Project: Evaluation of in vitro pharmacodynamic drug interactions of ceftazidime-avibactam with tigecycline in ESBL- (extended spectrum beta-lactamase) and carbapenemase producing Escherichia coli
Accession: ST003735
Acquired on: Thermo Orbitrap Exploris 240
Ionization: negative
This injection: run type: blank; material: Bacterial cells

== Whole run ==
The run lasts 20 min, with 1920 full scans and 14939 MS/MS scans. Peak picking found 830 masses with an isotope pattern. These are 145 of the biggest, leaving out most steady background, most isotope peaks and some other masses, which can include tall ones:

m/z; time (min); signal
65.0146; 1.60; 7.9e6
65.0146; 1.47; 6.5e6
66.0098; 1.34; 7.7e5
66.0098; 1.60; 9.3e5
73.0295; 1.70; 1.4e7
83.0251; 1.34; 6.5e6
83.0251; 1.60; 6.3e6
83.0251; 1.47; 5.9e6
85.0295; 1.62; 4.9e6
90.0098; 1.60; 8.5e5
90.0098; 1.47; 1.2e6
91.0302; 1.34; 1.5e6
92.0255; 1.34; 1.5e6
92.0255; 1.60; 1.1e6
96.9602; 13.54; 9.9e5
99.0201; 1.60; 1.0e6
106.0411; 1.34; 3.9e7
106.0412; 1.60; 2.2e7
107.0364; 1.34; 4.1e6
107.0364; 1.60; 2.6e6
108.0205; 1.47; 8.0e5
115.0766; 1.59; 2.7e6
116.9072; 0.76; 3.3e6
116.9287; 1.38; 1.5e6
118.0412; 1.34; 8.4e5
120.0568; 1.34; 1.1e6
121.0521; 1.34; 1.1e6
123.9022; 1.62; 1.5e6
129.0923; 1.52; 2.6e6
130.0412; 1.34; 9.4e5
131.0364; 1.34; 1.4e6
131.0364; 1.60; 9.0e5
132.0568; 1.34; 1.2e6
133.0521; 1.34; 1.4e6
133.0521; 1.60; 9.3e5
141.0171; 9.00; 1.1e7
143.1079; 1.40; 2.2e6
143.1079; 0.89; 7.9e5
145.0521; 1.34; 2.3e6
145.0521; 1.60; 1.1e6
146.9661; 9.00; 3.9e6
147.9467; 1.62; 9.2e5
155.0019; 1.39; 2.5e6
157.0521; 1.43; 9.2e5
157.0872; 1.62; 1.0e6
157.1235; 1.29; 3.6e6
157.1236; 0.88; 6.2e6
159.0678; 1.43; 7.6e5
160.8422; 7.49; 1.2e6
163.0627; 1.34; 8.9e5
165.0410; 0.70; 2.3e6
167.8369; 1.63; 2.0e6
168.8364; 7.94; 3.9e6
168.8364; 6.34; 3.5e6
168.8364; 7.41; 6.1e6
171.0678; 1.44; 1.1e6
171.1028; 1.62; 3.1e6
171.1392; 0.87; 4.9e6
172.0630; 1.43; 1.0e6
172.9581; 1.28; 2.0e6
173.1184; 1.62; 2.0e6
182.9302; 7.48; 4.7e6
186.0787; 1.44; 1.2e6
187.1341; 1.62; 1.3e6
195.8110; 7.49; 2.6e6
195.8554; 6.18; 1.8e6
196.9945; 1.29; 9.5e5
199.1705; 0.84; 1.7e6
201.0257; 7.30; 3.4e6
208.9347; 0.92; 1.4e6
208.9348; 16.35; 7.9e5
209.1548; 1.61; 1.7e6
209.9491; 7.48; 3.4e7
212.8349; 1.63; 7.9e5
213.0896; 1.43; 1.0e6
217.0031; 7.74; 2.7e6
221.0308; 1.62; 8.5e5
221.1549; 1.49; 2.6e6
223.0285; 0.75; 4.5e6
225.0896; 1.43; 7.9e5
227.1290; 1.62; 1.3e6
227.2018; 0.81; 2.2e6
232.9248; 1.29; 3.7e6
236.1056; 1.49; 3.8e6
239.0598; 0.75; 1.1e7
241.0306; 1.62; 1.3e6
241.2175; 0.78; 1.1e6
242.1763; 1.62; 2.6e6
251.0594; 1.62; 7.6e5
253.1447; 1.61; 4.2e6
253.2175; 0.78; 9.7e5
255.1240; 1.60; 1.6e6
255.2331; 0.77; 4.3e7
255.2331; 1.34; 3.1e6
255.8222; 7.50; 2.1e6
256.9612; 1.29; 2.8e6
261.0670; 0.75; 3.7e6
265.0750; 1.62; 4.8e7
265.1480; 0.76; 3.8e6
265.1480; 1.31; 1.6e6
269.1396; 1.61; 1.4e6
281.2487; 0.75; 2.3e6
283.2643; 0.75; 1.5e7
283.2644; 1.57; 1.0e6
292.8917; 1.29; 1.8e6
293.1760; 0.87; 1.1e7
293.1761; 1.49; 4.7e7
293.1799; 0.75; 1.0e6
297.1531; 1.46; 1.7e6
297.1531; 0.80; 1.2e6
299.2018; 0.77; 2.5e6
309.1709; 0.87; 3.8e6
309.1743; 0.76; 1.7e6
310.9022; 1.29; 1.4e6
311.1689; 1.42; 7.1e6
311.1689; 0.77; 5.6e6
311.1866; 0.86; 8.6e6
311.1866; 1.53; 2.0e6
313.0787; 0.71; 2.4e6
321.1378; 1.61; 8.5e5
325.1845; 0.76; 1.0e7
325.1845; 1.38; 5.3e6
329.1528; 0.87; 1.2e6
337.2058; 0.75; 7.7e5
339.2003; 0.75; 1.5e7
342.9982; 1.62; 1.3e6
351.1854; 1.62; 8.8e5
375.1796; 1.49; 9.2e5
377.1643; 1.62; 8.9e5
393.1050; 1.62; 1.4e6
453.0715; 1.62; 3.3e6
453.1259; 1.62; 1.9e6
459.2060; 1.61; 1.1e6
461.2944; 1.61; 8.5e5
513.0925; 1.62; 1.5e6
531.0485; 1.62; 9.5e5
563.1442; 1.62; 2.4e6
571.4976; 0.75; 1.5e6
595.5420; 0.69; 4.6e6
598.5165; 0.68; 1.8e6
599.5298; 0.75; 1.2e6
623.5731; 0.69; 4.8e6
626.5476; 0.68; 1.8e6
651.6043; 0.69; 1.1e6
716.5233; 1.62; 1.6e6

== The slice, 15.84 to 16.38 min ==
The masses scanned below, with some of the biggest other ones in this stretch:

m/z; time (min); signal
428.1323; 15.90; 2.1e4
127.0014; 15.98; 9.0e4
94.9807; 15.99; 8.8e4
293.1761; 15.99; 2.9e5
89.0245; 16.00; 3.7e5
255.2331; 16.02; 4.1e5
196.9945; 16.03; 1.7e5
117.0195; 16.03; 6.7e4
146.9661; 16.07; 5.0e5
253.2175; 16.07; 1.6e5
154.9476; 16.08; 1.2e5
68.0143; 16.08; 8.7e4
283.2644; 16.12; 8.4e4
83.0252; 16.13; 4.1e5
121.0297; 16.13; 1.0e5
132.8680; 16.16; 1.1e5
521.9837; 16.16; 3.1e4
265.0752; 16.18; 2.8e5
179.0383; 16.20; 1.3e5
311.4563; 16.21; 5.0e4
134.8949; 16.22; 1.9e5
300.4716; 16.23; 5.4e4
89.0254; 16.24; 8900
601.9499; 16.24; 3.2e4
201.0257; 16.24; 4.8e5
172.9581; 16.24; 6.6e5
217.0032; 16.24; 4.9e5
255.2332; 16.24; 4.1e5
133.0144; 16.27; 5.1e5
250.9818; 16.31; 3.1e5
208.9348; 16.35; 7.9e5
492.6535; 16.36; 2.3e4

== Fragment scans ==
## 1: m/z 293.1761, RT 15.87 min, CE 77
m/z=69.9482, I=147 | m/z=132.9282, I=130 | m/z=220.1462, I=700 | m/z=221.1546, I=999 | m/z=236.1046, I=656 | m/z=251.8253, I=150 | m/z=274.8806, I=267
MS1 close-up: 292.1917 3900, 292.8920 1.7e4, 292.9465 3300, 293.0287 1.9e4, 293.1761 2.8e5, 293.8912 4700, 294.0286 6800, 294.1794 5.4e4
Tentative formulas, best first: C17H25O4-, score 0.72. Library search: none.

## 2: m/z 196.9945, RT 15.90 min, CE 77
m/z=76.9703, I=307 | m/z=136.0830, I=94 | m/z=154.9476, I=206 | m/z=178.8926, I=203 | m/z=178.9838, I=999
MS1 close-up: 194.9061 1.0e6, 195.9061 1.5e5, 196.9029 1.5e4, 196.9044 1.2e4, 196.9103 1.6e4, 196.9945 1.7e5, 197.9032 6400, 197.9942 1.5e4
Likely inorganic or metal-containing ion. Confidence 0.80.

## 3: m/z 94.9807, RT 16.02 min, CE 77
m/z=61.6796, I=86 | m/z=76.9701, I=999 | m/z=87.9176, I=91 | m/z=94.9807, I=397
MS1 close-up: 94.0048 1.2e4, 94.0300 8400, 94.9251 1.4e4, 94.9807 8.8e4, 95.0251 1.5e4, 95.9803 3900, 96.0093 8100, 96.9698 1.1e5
The ion is CH3O3S-. A better scan would help confirm this. Confidence 0.98.
Assigned peaks:
94.9807: precursor
76.9701: CHO2S- (loss of H2O)
Ranked candidates for CH4O3S [M-H]-:
Methanesulfonic acid, CS(=O)(=O)O: 0.22
C=S(=O)(O)O: 0.06
hydroxymethanesulfinic acid, O=S(O)CO: 0.03
something else: 0.69

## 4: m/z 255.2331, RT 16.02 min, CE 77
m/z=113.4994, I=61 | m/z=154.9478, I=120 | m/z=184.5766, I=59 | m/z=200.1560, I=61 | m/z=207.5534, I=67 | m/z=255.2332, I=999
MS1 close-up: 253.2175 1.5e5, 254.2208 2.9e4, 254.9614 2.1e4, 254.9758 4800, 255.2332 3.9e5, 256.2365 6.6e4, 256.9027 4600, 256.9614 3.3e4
The ion is C16H31O2-. A better scan would help confirm this.

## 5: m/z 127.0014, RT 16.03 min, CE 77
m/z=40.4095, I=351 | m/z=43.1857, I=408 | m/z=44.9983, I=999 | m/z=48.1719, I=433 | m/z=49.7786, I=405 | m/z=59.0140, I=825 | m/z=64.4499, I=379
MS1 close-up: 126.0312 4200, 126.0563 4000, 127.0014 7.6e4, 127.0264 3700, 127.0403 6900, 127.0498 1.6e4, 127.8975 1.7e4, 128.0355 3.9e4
Probably not a sample metabolite as such: salt cluster ion, C3H4O4Na-. Confidence 0.97.

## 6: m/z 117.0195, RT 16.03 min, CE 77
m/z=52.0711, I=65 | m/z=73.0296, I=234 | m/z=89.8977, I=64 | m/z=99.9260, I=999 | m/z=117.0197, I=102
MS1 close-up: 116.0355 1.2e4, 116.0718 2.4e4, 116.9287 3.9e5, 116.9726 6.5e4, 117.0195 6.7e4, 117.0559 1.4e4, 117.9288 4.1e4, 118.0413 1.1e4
The ion is C4H5O4-. The spectrum may be mixed.

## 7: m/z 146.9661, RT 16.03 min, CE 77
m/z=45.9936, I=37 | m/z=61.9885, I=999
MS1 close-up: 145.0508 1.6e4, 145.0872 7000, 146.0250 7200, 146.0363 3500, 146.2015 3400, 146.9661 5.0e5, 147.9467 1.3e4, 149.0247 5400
Likely inorganic or metal-containing ion. A better scan would help confirm this. Confidence 0.78.

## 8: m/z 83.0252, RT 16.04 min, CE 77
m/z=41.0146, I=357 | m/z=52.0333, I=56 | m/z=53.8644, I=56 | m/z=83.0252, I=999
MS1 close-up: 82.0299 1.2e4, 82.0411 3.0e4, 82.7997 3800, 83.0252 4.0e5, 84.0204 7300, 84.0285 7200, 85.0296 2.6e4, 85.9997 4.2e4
Likely formula C3H4N2O ([M-H]-, ion C3H3N2O-). A better scan would help confirm this. Confidence 0.73.
Ranked candidates for C3H4N2O [M-H]-:
1,3-Dihydroimidazol-2-one, O=c1[nH]cc[nH]1: 0.26
Cyanoacetamide, N#CCC(N)=O: 0.03
something else: 0.71

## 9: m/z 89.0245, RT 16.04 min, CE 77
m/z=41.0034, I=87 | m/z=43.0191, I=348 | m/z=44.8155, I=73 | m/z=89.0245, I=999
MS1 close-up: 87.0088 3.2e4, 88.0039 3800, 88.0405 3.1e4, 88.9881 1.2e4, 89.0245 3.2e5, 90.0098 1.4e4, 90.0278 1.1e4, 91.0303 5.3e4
The ion is C3H5O3-. Confidence 1.00.
Assigned peaks:
89.0245: precursor
43.0191: C2H3O- (loss of CH2O2)
41.0034: C2HO- (loss of CH4O2)

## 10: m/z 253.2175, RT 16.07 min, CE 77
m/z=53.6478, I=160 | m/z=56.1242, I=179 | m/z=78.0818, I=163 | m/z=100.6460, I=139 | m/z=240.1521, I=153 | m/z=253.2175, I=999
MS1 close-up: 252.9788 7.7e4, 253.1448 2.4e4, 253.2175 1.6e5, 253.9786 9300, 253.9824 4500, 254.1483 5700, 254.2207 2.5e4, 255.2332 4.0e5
The ion is C16H29O2-. A better scan would help confirm this.

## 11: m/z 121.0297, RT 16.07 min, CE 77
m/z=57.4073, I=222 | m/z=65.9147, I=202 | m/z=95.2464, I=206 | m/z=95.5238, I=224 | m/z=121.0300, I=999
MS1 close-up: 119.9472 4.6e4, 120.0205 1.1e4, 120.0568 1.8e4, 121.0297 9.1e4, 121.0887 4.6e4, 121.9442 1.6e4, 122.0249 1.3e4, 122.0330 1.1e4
The ion is C7H5O2-. A better scan would help confirm this.

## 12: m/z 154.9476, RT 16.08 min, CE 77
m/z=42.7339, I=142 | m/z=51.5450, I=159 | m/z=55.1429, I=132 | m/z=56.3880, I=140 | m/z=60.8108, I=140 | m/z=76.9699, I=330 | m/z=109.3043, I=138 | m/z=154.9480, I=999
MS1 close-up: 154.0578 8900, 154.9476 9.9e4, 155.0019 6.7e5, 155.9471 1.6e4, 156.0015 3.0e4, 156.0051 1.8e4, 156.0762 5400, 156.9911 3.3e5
Tentative composition C2H3O4S2-. A better scan would help confirm this. The spectrum may be mixed.

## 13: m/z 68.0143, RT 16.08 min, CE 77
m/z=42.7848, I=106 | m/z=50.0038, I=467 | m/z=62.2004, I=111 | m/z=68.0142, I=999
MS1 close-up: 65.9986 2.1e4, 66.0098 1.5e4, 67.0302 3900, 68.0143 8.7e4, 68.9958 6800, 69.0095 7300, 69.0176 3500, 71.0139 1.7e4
Likely formula C3H3NO ([M-H]-, ion C3H2NO-). A better scan would help confirm this. Confidence 0.85.
Assigned peaks:
68.0142: precursor
50.0038: C3N- (loss of H2O)
Ranked candidates for C3H3NO [M-H]-:
2-aminocycloprop-2-en-1-one, Nc1cc1=O: 0.11
Propiolamide, C#CC(N)=O: 0.04
1-azabicyclo[1.1.0]butan-2-one, O=C1C2CN12: 0.03
something else: 0.82

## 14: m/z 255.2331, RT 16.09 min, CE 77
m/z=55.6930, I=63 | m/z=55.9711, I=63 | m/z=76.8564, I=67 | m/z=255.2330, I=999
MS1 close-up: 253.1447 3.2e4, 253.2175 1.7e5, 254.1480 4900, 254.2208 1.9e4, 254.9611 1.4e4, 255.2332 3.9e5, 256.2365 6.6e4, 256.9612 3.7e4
The ion is C16H31O2-. A better scan would help confirm this.

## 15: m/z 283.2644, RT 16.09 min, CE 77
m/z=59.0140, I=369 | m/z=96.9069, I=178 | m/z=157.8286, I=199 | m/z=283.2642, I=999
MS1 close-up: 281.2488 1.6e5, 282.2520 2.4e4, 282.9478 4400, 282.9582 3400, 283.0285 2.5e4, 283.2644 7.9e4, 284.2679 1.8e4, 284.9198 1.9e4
The ion is C18H35O2-. A better scan would help confirm this.

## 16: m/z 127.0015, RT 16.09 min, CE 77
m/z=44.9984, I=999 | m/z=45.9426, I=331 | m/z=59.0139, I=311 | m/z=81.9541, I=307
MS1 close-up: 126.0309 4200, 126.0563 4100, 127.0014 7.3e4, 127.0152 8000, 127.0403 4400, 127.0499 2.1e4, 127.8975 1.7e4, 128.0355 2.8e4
Probably not a sample metabolite as such: salt cluster ion, C3H4O4Na-. Confidence 0.96.

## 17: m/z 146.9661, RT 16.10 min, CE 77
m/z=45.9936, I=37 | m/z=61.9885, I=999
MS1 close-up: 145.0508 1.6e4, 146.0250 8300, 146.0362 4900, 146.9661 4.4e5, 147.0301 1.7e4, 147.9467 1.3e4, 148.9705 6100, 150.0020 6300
Likely inorganic or metal-containing ion. A better scan would help confirm this. Confidence 0.78.

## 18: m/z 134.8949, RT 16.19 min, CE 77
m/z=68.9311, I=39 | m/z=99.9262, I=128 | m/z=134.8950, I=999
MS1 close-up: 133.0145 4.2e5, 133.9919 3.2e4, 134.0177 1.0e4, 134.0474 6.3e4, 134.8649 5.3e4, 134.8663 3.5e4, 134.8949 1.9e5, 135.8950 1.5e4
Likely inorganic or metal-containing ion. A better scan would help confirm this. Confidence 0.78.

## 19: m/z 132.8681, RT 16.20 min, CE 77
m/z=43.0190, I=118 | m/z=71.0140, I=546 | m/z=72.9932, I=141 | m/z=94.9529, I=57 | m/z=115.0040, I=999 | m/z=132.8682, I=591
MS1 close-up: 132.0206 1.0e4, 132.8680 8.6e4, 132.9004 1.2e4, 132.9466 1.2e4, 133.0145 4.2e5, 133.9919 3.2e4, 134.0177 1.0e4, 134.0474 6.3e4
No confident formula. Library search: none. The spectrum may be mixed.

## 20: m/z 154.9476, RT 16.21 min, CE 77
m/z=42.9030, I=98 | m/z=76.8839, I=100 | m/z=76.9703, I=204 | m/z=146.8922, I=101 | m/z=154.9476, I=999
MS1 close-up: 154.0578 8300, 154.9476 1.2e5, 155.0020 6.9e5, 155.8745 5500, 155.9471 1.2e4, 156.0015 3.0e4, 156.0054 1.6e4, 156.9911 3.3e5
Tentative composition C2H3O4S2-. The spectrum may be mixed.

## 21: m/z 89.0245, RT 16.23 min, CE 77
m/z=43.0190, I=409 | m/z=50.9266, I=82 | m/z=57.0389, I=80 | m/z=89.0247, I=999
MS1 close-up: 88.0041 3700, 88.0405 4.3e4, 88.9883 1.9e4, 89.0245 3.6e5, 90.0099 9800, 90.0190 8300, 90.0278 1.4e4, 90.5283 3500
Tentative composition C3H5O3-. Confidence 0.89.
Assigned peaks:
89.0247: precursor
43.0190: C2H3O- (loss of CH2O2)

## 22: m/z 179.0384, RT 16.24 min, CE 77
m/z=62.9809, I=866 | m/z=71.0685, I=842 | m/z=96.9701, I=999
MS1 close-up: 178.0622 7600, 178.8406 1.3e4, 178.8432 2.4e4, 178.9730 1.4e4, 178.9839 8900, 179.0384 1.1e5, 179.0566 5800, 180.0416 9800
Tentative composition C6H11O4S-. A better scan would help confirm this. Some main peaks are unassigned, so the spectrum may be mixed.

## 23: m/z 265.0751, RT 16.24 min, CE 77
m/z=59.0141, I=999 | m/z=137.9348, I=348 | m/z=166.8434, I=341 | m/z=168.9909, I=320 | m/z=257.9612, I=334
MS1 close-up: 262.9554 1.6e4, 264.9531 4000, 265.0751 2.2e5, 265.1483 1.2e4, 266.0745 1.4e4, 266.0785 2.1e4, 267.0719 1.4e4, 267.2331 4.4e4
The ion is C10H17O6S-. A better scan would help confirm this. Some main peaks are unassigned, so the spectrum may be mixed.

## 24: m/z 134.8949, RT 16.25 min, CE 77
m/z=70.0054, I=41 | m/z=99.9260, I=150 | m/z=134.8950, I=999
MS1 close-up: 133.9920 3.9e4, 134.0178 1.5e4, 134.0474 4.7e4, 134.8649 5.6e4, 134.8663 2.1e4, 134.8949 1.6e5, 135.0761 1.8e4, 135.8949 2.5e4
Likely inorganic or metal-containing ion. A better scan would help confirm this. Confidence 0.78.

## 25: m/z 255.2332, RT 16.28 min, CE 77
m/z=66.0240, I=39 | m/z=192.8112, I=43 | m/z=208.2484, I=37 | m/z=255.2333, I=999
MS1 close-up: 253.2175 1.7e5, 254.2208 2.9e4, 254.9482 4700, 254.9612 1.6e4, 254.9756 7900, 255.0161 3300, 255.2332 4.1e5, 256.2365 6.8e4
The ion is C16H31O2-. A better scan would help confirm this.

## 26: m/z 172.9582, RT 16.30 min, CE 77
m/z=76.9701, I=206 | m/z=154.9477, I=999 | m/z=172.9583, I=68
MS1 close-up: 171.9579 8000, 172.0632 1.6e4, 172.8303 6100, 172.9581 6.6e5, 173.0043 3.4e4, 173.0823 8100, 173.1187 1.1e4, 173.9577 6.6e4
Likely inorganic or metal-containing ion. Confidence 0.80.

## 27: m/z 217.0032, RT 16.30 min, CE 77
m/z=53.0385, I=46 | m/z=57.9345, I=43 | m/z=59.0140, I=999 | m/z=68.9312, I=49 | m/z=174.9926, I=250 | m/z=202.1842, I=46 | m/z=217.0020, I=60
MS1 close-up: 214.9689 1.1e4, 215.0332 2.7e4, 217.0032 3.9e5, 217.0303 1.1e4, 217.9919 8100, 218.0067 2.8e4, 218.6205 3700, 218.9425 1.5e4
Precursor loses C2H2O to 174.9926. Tentative formulas, best first: C4H11O6P2-, score 0.59; C5H5N4O4S-, score 0.40. Top candidate: [M-H]- of C4H12O6P2. If C4H11O6P2-: assigned product ions: 174.9926 C2H9O5P2-, 59.0140 C2H3O2-. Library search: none.

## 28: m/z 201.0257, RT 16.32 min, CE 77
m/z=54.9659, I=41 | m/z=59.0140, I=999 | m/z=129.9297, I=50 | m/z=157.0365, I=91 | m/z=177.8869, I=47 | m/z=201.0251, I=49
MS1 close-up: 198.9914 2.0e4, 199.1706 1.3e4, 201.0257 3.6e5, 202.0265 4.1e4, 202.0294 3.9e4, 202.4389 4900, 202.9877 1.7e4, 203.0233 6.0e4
Tentative formulas, best first: C5H13O4S2-, score 0.16. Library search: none.

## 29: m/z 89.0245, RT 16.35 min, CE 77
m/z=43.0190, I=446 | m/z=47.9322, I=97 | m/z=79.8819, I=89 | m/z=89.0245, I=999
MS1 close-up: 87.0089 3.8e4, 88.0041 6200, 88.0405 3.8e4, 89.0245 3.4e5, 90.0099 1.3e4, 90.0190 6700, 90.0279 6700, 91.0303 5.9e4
Tentative composition C3H5O3-. Confidence 0.64.
Assigned peaks:
89.0245: precursor
43.0190: C2H3O- (loss of CH2O2)

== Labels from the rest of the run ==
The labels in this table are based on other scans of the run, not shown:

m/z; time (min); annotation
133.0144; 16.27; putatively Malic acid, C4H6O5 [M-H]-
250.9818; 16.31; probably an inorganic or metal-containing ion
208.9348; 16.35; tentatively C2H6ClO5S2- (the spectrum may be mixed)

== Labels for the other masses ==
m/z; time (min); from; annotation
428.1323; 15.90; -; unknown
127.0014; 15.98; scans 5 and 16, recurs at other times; probably a salt cluster ion (perhaps background, or a peak's tail)
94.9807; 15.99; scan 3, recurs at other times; probably CH3O3S- (perhaps background, or a peak's tail)
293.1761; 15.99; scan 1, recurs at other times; unknown (perhaps background, or a peak's tail)
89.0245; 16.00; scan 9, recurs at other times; C3H5O3- (perhaps background, or a peak's tail)
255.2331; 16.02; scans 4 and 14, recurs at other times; probably C16H31O2- (perhaps background, or a peak's tail)
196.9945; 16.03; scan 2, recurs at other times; probably an inorganic or metal-containing ion (perhaps background, or a peak's tail)
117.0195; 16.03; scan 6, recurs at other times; probably C4H5O4- (the spectrum may be mixed) (perhaps background, or a peak's tail)
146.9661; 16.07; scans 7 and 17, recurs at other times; probably an inorganic or metal-containing ion (perhaps background, or a peak's tail)
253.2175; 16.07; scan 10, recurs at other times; probably C16H29O2- (perhaps background, or a peak's tail)
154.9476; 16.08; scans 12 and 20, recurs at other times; tentatively C2H3O4S2- (the spectrum may be mixed) (perhaps background, or a peak's tail)
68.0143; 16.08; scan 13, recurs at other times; probably C3H3NO [M-H]- (perhaps background, or a peak's tail)
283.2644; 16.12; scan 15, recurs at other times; probably C18H35O2- (perhaps background, or a peak's tail)
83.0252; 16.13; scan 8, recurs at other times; probably C3H4N2O [M-H]- (perhaps background, or a peak's tail)
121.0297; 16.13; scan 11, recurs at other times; probably C7H5O2- (perhaps background, or a peak's tail)
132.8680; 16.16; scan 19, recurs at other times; unknown (perhaps background, or a peak's tail)
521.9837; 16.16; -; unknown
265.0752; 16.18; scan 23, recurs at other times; probably C10H17O6S- (the spectrum may be mixed) (perhaps background, or a peak's tail)
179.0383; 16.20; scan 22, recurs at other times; tentatively C6H11O4S- (the spectrum may be mixed) (perhaps background, or a peak's tail)
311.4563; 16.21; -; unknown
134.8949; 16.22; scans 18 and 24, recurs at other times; probably an inorganic or metal-containing ion (perhaps background, or a peak's tail)
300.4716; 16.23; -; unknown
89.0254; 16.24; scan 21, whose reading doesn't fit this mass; unknown
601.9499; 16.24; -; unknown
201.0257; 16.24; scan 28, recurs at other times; unknown (perhaps background, or a peak's tail)
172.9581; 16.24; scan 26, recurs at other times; probably an inorganic or metal-containing ion (perhaps background, or a peak's tail)
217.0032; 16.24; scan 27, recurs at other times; unknown (perhaps background, or a peak's tail)
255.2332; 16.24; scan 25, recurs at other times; probably C16H31O2- (perhaps background, or a peak's tail)
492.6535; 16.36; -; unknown